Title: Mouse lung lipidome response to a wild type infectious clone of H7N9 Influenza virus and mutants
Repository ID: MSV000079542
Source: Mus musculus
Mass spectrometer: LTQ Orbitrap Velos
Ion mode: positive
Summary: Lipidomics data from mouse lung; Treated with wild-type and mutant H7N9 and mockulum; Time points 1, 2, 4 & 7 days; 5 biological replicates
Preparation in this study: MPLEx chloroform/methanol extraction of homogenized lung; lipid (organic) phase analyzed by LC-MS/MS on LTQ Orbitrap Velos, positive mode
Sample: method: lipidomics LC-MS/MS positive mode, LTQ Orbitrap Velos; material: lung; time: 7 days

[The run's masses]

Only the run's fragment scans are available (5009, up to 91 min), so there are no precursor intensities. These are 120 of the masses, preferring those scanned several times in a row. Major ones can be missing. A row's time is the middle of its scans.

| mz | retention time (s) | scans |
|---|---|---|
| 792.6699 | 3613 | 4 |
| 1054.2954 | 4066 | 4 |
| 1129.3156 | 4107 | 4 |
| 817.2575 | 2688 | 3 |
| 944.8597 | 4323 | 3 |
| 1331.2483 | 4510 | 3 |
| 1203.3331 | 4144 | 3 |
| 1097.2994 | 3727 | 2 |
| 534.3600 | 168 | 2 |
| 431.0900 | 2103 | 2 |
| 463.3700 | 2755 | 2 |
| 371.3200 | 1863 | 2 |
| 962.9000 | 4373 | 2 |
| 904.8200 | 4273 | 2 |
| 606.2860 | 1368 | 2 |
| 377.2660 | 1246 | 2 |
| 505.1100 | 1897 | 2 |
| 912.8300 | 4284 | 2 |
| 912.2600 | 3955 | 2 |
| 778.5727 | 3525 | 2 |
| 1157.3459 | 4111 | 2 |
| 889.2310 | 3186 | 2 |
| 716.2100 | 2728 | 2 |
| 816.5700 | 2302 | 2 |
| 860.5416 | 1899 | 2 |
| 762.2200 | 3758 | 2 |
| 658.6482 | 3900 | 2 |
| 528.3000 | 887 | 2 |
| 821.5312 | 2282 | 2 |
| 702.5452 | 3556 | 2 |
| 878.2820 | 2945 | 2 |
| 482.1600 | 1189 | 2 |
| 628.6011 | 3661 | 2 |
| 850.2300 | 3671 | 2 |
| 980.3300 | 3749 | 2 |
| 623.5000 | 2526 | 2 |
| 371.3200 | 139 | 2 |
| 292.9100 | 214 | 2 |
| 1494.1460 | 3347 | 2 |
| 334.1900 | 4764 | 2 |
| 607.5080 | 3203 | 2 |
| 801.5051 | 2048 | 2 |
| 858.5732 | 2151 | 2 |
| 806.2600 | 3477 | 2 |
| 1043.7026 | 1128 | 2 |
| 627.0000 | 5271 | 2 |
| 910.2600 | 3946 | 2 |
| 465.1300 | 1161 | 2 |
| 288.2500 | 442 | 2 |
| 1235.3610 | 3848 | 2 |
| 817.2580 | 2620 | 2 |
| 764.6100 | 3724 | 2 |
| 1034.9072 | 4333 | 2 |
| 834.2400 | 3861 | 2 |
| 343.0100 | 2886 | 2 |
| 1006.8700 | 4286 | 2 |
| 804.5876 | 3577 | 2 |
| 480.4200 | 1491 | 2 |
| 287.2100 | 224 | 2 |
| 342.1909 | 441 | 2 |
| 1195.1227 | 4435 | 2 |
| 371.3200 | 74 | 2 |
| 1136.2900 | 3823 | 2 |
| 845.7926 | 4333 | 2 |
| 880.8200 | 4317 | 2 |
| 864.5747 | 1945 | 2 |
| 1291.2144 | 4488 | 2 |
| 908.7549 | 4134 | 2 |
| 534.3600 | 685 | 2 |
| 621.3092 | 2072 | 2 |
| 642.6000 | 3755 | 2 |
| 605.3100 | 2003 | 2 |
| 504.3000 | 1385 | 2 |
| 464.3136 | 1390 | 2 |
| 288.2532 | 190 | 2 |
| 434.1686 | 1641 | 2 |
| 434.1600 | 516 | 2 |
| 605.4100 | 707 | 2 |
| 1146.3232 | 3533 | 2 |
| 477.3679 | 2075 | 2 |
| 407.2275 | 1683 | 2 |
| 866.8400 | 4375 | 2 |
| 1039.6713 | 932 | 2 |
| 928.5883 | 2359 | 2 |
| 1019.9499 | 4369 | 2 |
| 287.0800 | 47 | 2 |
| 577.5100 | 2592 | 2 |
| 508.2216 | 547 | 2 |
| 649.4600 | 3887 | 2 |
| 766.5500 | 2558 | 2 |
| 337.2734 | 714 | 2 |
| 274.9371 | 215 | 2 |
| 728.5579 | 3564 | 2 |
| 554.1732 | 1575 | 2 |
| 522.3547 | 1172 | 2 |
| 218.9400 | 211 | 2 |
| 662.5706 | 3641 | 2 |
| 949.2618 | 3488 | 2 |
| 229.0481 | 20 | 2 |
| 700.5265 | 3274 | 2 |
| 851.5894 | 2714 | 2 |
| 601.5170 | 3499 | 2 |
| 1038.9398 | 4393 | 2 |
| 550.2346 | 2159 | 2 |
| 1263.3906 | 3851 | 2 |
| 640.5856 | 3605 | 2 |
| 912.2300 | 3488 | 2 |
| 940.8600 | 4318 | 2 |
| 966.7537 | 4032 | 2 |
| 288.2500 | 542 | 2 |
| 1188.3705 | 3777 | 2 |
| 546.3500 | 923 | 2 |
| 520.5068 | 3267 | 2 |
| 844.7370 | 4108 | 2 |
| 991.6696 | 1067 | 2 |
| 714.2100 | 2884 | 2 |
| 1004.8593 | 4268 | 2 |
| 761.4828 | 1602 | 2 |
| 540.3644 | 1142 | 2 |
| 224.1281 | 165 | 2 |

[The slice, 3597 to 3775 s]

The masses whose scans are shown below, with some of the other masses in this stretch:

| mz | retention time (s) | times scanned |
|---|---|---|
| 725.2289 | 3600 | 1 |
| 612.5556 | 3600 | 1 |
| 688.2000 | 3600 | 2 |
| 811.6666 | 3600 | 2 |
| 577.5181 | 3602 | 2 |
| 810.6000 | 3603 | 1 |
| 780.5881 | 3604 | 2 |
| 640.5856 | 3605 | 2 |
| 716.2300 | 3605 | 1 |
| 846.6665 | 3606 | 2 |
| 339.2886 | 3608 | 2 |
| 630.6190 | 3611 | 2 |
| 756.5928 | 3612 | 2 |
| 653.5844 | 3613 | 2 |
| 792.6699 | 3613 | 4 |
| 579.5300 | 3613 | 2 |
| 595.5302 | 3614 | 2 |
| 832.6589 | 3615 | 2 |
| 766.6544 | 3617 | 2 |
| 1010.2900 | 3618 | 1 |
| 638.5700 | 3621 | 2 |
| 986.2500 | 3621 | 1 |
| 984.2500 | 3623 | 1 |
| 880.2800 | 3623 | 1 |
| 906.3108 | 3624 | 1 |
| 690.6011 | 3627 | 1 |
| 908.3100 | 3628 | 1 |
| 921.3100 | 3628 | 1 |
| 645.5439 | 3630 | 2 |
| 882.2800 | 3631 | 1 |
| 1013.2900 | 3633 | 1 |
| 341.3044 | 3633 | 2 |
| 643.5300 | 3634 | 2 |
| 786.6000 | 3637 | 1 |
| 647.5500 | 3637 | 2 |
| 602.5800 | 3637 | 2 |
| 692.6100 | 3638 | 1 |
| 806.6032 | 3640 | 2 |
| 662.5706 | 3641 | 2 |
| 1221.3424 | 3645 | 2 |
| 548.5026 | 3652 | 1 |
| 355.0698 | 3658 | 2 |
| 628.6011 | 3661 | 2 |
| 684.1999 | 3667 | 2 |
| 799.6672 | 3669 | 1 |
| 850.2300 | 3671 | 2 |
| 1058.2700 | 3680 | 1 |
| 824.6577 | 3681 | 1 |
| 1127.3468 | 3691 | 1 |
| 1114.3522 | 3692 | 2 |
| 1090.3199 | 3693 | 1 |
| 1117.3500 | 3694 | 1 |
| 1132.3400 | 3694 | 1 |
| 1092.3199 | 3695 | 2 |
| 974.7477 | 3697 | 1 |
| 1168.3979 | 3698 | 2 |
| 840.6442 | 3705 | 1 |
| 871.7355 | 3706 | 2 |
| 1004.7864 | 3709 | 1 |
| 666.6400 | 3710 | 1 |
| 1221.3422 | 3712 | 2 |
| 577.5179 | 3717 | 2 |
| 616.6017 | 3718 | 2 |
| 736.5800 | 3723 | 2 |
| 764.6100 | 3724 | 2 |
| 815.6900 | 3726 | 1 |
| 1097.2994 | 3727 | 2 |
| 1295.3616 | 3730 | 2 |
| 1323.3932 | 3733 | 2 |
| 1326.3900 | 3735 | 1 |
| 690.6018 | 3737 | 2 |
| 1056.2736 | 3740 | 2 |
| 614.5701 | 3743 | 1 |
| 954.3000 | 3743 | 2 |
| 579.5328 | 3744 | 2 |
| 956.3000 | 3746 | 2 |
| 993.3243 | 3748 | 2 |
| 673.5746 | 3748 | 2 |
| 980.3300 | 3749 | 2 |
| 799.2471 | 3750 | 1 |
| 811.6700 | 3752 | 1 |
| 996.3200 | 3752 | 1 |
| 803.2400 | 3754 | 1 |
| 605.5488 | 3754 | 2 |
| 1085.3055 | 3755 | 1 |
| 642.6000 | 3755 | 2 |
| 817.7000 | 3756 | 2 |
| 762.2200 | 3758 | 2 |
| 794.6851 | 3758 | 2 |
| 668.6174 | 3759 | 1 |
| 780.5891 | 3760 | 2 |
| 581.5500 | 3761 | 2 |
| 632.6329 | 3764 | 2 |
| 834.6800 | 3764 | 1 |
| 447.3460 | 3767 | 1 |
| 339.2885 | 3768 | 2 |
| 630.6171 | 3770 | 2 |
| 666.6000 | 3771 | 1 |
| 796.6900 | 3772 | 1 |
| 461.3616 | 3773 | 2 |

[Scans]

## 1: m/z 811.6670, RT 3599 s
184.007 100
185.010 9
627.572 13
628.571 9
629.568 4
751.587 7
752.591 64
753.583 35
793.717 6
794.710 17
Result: Tentative composition C45H93N2NaO6P+. A better scan would help confirm this.

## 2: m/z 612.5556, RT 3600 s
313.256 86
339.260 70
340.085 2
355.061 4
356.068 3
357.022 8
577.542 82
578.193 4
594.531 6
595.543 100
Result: Tentative composition C37H74NO5+. A better scan would help confirm this. Some main peaks are unassigned, so the spectrum may be mixed.

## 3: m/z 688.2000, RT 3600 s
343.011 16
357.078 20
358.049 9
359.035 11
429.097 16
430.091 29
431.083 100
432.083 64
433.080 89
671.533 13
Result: Candidate ion formulas, none certain: C36H34NO13+ 0.22. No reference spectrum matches.

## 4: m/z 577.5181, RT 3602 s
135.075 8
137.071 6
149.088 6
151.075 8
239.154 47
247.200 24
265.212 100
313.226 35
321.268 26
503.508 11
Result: Tentative composition C37H69O4+. A better scan would help confirm this.

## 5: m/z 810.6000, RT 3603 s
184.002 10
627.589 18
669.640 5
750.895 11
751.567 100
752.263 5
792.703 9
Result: Tentative composition C46H85NO8P+. Confidence 0.68.
Peaks:
751.567: C44H80O7P+ (loss of C2H5NO)
627.589: C39H79O5+

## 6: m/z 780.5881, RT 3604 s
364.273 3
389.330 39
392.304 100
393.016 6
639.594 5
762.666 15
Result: Tentative composition C45H83NO7P+. Confidence 0.76. Class: Glycerophospholipids. A better scan would help confirm this.
Peaks:
389.330: C25H43NO2+•

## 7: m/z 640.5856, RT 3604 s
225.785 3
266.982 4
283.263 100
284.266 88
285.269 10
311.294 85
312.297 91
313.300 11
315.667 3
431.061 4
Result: Tentative composition C39H78NO5+.

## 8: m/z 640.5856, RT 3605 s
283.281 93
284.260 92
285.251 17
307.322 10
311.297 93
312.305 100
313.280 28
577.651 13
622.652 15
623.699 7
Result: Tentative composition C39H78NO5+.

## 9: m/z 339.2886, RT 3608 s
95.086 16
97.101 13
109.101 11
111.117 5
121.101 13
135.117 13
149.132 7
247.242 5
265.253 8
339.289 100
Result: Ion C21H39O3+, likely [M+H-H2O]+ of C21H40O4; structure open. Confidence 0.84.
Peaks:
339.289: C21H39O3+ precursor
265.253: C18H33O+ (loss of C3H6O2)
247.242: C18H31+ (loss of C3H8O3)
149.132: C11H17+
135.117: C10H15+
121.101: C9H13+
111.117: C8H15+
109.101: C8H13+
97.101: C7H13+
95.086: C7H11+

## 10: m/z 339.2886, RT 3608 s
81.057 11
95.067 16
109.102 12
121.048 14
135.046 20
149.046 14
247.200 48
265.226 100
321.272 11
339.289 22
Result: Ion formula C21H39O3+; adduct and structure open. A better scan would help confirm this. Some main peaks are unassigned, so the spectrum may be mixed.

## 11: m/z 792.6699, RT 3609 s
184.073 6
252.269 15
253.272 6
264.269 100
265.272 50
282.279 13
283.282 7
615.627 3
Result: Tentatively the lipid HexCer 42:2;O2 (C48H91NO8, [M+H-H2O]+). Confidence 0.51.
Peaks:
282.279: C18H36NO+
264.269: C18H34N+
252.269: C17H34N+

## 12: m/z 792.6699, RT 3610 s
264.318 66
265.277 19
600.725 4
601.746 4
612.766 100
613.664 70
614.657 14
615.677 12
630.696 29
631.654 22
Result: Ion formula C48H90NO7+; adduct and structure open. A better scan would help confirm this.

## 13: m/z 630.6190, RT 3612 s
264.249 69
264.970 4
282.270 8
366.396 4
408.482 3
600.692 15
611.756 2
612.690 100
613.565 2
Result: Ion formula C42H80NO2+; adduct and structure open. A better scan would help confirm this. Some main peaks are unassigned, so the spectrum may be mixed.

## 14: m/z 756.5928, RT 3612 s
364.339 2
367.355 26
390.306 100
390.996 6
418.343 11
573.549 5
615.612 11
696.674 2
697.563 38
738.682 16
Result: Ion formula C43H83NO7P+; adduct and structure open. A better scan would help confirm this. Confidence 0.96.
Peaks:
418.343: C23H49NO3P+
367.355: C24H47O2+

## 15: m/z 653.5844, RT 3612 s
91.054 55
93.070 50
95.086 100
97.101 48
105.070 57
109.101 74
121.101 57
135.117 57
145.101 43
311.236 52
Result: Candidate ion formulas, none certain: C44H77O3+ 0.73; C39H77N2O5+ 0.14. If right, neutral C44H76O3, [M+H]+. Under C44H77O3+: peaks explained: 311.236 C22H31O+, 145.101 C11H13+, 135.117 C10H15+, 121.101 C9H13+, 109.101 C8H13+, 105.070 C8H9+, 97.101 C7H13+, 95.086 C7H11+, 93.070 C7H9+, 91.054 C7H7+. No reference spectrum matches.

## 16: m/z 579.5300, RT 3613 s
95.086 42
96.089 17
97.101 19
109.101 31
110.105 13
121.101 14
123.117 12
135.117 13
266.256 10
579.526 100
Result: Low-mass fragments fit 135.117 C10H15+, 123.117 C9H15+, 121.101 C9H13+, 109.101 C8H13+, 97.101 C7H13+, 95.086 C7H11+. Formula: undetermined. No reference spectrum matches.

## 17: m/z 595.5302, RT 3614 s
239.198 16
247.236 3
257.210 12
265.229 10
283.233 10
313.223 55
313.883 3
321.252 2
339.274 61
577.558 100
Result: Tentative composition C37H71O5+. A better scan would help confirm this. Some main peaks are unassigned, so the spectrum may be mixed.

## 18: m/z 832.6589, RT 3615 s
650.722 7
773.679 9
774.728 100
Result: Tentative composition C48H91NNaO8+. This ion alone may not settle the call.

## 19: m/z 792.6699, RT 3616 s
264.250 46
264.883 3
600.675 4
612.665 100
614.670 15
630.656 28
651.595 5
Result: Ion formula C48H90NO7+; adduct and structure open. A better scan would help confirm this.

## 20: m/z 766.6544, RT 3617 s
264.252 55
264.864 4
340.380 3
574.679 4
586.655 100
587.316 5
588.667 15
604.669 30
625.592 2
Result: Ion formula C46H88NO7+; adduct and structure open. A better scan would help confirm this.

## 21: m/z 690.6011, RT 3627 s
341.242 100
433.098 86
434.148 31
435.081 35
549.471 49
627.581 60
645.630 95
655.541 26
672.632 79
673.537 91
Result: Tentative composition C43H80NO5+. Some main peaks are unassigned, so the spectrum may be mixed.

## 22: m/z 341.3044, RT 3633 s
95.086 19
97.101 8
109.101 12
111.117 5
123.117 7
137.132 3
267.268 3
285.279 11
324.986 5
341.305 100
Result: Probably MG 18:0, C21H42O4, as [M+H-H2O]+. Confidence 0.83.
Peaks:
341.305: C21H41O3+ precursor
285.279: C18H37O2+ (loss of C3H4O)
267.268: C18H35O+ (loss of C3H6O2)
137.132: C10H17+
123.117: C9H15+
111.117: C8H15+
109.101: C8H13+
97.101: C7H13+
95.086: C7H11+

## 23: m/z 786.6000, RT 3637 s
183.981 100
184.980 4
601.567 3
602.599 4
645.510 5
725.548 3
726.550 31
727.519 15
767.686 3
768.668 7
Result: Tentative composition C44H85NO8P+. A better scan would help confirm this.

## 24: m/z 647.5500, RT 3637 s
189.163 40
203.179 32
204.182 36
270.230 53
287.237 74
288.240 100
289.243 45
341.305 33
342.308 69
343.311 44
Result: Tentative composition C41H73O5+. The selected precursor is its M+2 isotope peak.

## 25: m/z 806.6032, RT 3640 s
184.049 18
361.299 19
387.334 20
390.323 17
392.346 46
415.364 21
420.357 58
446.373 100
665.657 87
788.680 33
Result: Tentative composition C47H85NO7P+. A better scan would help confirm this.

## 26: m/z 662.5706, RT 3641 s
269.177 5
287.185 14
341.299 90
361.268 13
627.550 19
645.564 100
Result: Tentative composition C41H76NO5+. Some main peaks are unassigned, so the spectrum may be mixed.

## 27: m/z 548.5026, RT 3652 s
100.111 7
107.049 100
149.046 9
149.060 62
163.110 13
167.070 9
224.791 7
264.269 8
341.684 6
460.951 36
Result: [M+NH4]+ of C35H62O3; probably Irganox 1076, CCCCCCCCCCCCCCCCCCOC(=O)CCc1cc(C(C)(C)C)c(O)c(C(C)(C)C)c1 or a near isomer. A better scan would help confirm this. Confidence 0.78.
Peaks:
264.269: C18H34N+
167.070: C9H11O3+
149.060: C9H9O2+
107.049: C7H7O+

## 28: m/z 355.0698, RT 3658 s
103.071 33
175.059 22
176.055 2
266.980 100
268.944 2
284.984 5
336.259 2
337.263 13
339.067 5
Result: Reads as siloxane background ion. A better scan would help confirm this. Confidence 0.93.

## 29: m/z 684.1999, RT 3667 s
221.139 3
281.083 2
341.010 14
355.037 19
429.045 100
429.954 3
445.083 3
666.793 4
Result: Reads as siloxane background ion. A better scan would help confirm this. Confidence 0.93.

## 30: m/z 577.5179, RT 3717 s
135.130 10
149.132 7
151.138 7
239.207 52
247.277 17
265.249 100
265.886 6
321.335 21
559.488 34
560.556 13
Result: Tentative composition C37H69O4+.

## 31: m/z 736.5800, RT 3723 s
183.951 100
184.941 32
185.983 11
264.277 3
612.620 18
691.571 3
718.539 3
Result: Tentative composition C40H83NO8P+. A better scan would help confirm this. Some main peaks are unassigned, so the spectrum may be mixed.

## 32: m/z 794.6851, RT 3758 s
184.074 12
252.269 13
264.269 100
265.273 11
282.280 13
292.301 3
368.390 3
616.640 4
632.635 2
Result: Ion C48H92NO7+, likely [M+H-H2O]+ of C48H93NO8; structure open. Confidence 0.99. Class: Sphingolipids.
Peaks:
616.640: C42H82NO+
282.280: C18H36NO+
264.269: C18H34N+
252.269: C17H34N+

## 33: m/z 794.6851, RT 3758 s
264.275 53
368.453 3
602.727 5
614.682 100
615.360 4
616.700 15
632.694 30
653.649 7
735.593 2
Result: Tentative composition C48H92NO7+.

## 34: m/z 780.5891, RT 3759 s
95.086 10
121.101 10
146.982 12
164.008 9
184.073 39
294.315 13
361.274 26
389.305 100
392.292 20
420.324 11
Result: Ion formula C45H83NO7P+; adduct and structure open. Confidence 1.00.
Peaks:
420.324: C22H47NO4P+
392.292: C20H43NO4P+
389.305: C25H41O3+
361.274: C23H37O3+
294.315: C20H40N+
184.073: C5H15NO4P+
121.101: C9H13+
95.086: C7H11+

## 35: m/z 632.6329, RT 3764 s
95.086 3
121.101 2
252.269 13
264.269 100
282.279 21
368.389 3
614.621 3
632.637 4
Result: Fragments are those of a ceramide. Mass fits Cer 18:1;O2/24:0, C42H83NO3, as [M+H-H2O]+.
Peaks:
632.637: C42H82NO2+ precursor
282.279: C18H36NO+
264.269: C18H34N+
252.269: C17H34N+

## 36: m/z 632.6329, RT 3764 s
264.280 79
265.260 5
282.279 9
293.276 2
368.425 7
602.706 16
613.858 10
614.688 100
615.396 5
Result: Ion formula C42H82NO2+; adduct and structure open. A better scan would help confirm this. Some main peaks are unassigned, so the spectrum may be mixed.

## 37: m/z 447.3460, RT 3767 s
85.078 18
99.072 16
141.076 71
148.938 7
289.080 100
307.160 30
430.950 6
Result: Tentative composition C28H47O4+. A better scan would help confirm this. Some main peaks are unassigned, so the spectrum may be mixed.

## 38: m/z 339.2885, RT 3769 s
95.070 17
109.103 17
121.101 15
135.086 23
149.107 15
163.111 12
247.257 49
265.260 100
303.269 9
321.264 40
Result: Tentative composition C21H39O3+. Some main peaks are unassigned, so the spectrum may be mixed.

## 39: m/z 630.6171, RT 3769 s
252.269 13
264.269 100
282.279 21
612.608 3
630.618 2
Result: Ion C42H80NO2+, likely [M+H-H2O]+ of C42H81NO3; structure open. Confidence 1.00. Class: Sphingolipids.
Peaks:
630.618: C42H80NO2+ precursor
282.279: C18H36NO+
264.269: C18H34N+
252.269: C17H34N+

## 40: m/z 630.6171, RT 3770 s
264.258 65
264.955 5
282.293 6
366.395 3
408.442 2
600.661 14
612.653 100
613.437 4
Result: Ion formula C42H80NO2+; adduct and structure open. A better scan would help confirm this. Some main peaks are unassigned, so the spectrum may be mixed.

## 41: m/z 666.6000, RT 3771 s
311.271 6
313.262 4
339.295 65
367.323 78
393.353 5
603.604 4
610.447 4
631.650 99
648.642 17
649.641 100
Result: Tentative composition C41H80NO5+. Some main peaks are unassigned, so the spectrum may be mixed.

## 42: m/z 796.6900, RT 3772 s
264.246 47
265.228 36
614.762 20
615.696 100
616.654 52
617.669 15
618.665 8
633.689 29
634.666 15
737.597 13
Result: Tentative composition C48H92NO7+. The selected precursor is its M+2 isotope peak.

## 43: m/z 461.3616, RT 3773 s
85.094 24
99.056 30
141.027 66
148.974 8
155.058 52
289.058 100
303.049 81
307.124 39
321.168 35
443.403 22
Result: Ion formula C29H49O4+; adduct and structure open. A better scan would help confirm this. Some main peaks are unassigned, so the spectrum may be mixed.

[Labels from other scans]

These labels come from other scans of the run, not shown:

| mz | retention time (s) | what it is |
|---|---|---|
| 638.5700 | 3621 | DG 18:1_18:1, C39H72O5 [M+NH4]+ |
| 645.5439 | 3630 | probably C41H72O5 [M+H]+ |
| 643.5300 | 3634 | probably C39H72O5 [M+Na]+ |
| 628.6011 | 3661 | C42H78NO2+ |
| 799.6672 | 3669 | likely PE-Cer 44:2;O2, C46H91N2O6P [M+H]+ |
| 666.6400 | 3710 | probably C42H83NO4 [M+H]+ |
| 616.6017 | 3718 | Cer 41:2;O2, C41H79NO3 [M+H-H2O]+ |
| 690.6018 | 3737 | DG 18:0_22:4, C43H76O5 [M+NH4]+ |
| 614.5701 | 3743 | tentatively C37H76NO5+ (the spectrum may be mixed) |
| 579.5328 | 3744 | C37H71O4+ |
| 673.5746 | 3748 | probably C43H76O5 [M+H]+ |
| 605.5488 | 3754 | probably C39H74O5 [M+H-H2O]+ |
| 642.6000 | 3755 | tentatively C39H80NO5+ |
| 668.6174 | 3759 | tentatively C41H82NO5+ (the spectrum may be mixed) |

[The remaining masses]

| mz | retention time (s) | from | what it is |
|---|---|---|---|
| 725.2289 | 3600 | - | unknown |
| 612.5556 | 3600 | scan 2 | tentatively C37H74NO5+ (the spectrum may be mixed) |
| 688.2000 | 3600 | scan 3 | unknown |
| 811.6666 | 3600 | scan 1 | tentatively C45H93N2NaO6P+ |
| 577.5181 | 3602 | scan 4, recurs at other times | tentatively C37H69O4+ (perhaps background, or a peak's tail) |
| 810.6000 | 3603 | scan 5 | tentatively C46H85NO8P+ |
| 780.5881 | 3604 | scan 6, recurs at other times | tentatively C45H83NO7P+ (perhaps background, or a peak's tail) |
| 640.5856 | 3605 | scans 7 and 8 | tentatively C39H78NO5+ |
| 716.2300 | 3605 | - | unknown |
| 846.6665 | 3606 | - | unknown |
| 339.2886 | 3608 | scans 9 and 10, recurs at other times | probably C21H40O4 [M+H-H2O]+ (perhaps background, or a peak's tail) |
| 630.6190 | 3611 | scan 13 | probably C42H80NO2+ (the spectrum may be mixed) |
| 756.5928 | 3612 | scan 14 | probably C43H83NO7P+ |
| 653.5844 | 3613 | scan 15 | unknown |
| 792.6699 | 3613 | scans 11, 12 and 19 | tentatively HexCer 42:2;O2, C48H91NO8 [M+H-H2O]+ |
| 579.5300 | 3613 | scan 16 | unknown |
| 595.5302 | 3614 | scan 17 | tentatively C37H71O5+ (the spectrum may be mixed) |
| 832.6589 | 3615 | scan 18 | tentatively C48H91NNaO8+ |
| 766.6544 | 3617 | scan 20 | probably C46H88NO7+ |
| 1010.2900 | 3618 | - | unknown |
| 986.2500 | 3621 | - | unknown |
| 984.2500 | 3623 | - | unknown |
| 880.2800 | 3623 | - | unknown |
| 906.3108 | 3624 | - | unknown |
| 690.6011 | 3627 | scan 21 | tentatively C43H80NO5+ (the spectrum may be mixed) |
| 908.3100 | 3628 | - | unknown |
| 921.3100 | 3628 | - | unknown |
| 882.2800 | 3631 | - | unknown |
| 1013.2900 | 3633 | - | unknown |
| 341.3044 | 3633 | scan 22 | likely MG 18:0, C21H42O4 [M+H-H2O]+ |
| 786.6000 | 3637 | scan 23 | tentatively C44H85NO8P+ |
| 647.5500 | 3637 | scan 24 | perhaps an isotope peak of C41H73O5+ |
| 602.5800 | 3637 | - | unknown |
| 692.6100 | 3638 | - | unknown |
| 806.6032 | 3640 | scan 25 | tentatively C47H85NO7P+ |
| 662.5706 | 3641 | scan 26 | tentatively C41H76NO5+ (the spectrum may be mixed) |
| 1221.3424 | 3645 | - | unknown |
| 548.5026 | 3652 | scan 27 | likely Irganox 1076 or an isomer, C35H62O3 [M+NH4]+, usually a lab contaminant |
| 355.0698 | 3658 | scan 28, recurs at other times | probably a siloxane background ion (perhaps background, or a peak's tail) |
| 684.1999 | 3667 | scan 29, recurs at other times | probably a siloxane background ion (perhaps background, or a peak's tail) |
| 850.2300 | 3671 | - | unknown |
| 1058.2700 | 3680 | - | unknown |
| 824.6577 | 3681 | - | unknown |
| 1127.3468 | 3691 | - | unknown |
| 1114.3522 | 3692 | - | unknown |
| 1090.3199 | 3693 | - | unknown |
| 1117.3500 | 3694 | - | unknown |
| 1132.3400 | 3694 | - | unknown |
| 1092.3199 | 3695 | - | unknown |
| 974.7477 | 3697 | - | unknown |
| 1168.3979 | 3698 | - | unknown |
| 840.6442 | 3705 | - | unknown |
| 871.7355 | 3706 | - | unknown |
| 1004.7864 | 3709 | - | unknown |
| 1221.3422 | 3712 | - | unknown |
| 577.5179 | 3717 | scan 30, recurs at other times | tentatively C37H69O4+ (perhaps background, or a peak's tail) |
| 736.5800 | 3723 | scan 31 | tentatively C40H83NO8P+ (the spectrum may be mixed) |
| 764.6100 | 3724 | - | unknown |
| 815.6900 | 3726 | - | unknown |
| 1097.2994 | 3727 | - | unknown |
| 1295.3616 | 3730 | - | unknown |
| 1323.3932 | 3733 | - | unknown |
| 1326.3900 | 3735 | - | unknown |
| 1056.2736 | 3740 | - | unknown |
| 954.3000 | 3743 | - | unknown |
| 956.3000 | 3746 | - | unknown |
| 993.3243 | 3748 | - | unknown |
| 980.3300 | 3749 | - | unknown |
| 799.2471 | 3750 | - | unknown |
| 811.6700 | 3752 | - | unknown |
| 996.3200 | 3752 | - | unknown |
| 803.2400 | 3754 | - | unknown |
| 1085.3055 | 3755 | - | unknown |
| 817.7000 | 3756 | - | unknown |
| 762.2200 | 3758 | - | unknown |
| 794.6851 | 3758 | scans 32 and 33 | probably C48H93NO8 [M+H-H2O]+ |
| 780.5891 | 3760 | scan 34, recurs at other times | C45H83NO7P+ (perhaps background, or a peak's tail) |
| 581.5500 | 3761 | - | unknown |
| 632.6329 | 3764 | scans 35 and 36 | Cer 18:1;O2/24:0, C42H83NO3 [M+H-H2O]+ |
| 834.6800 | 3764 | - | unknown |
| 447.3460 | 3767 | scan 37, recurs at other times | tentatively C28H47O4+ (the spectrum may be mixed) (perhaps background, or a peak's tail) |
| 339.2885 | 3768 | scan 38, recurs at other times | tentatively C21H39O3+ (the spectrum may be mixed) (perhaps background, or a peak's tail) |
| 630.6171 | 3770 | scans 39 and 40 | probably C42H81NO3 [M+H-H2O]+ |
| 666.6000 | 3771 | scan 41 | tentatively C41H80NO5+ (the spectrum may be mixed) |
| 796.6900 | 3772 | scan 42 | perhaps an isotope peak of C48H92NO7+ |
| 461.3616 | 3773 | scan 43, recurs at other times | probably C29H49O4+ (the spectrum may be mixed) (perhaps background, or a peak's tail) |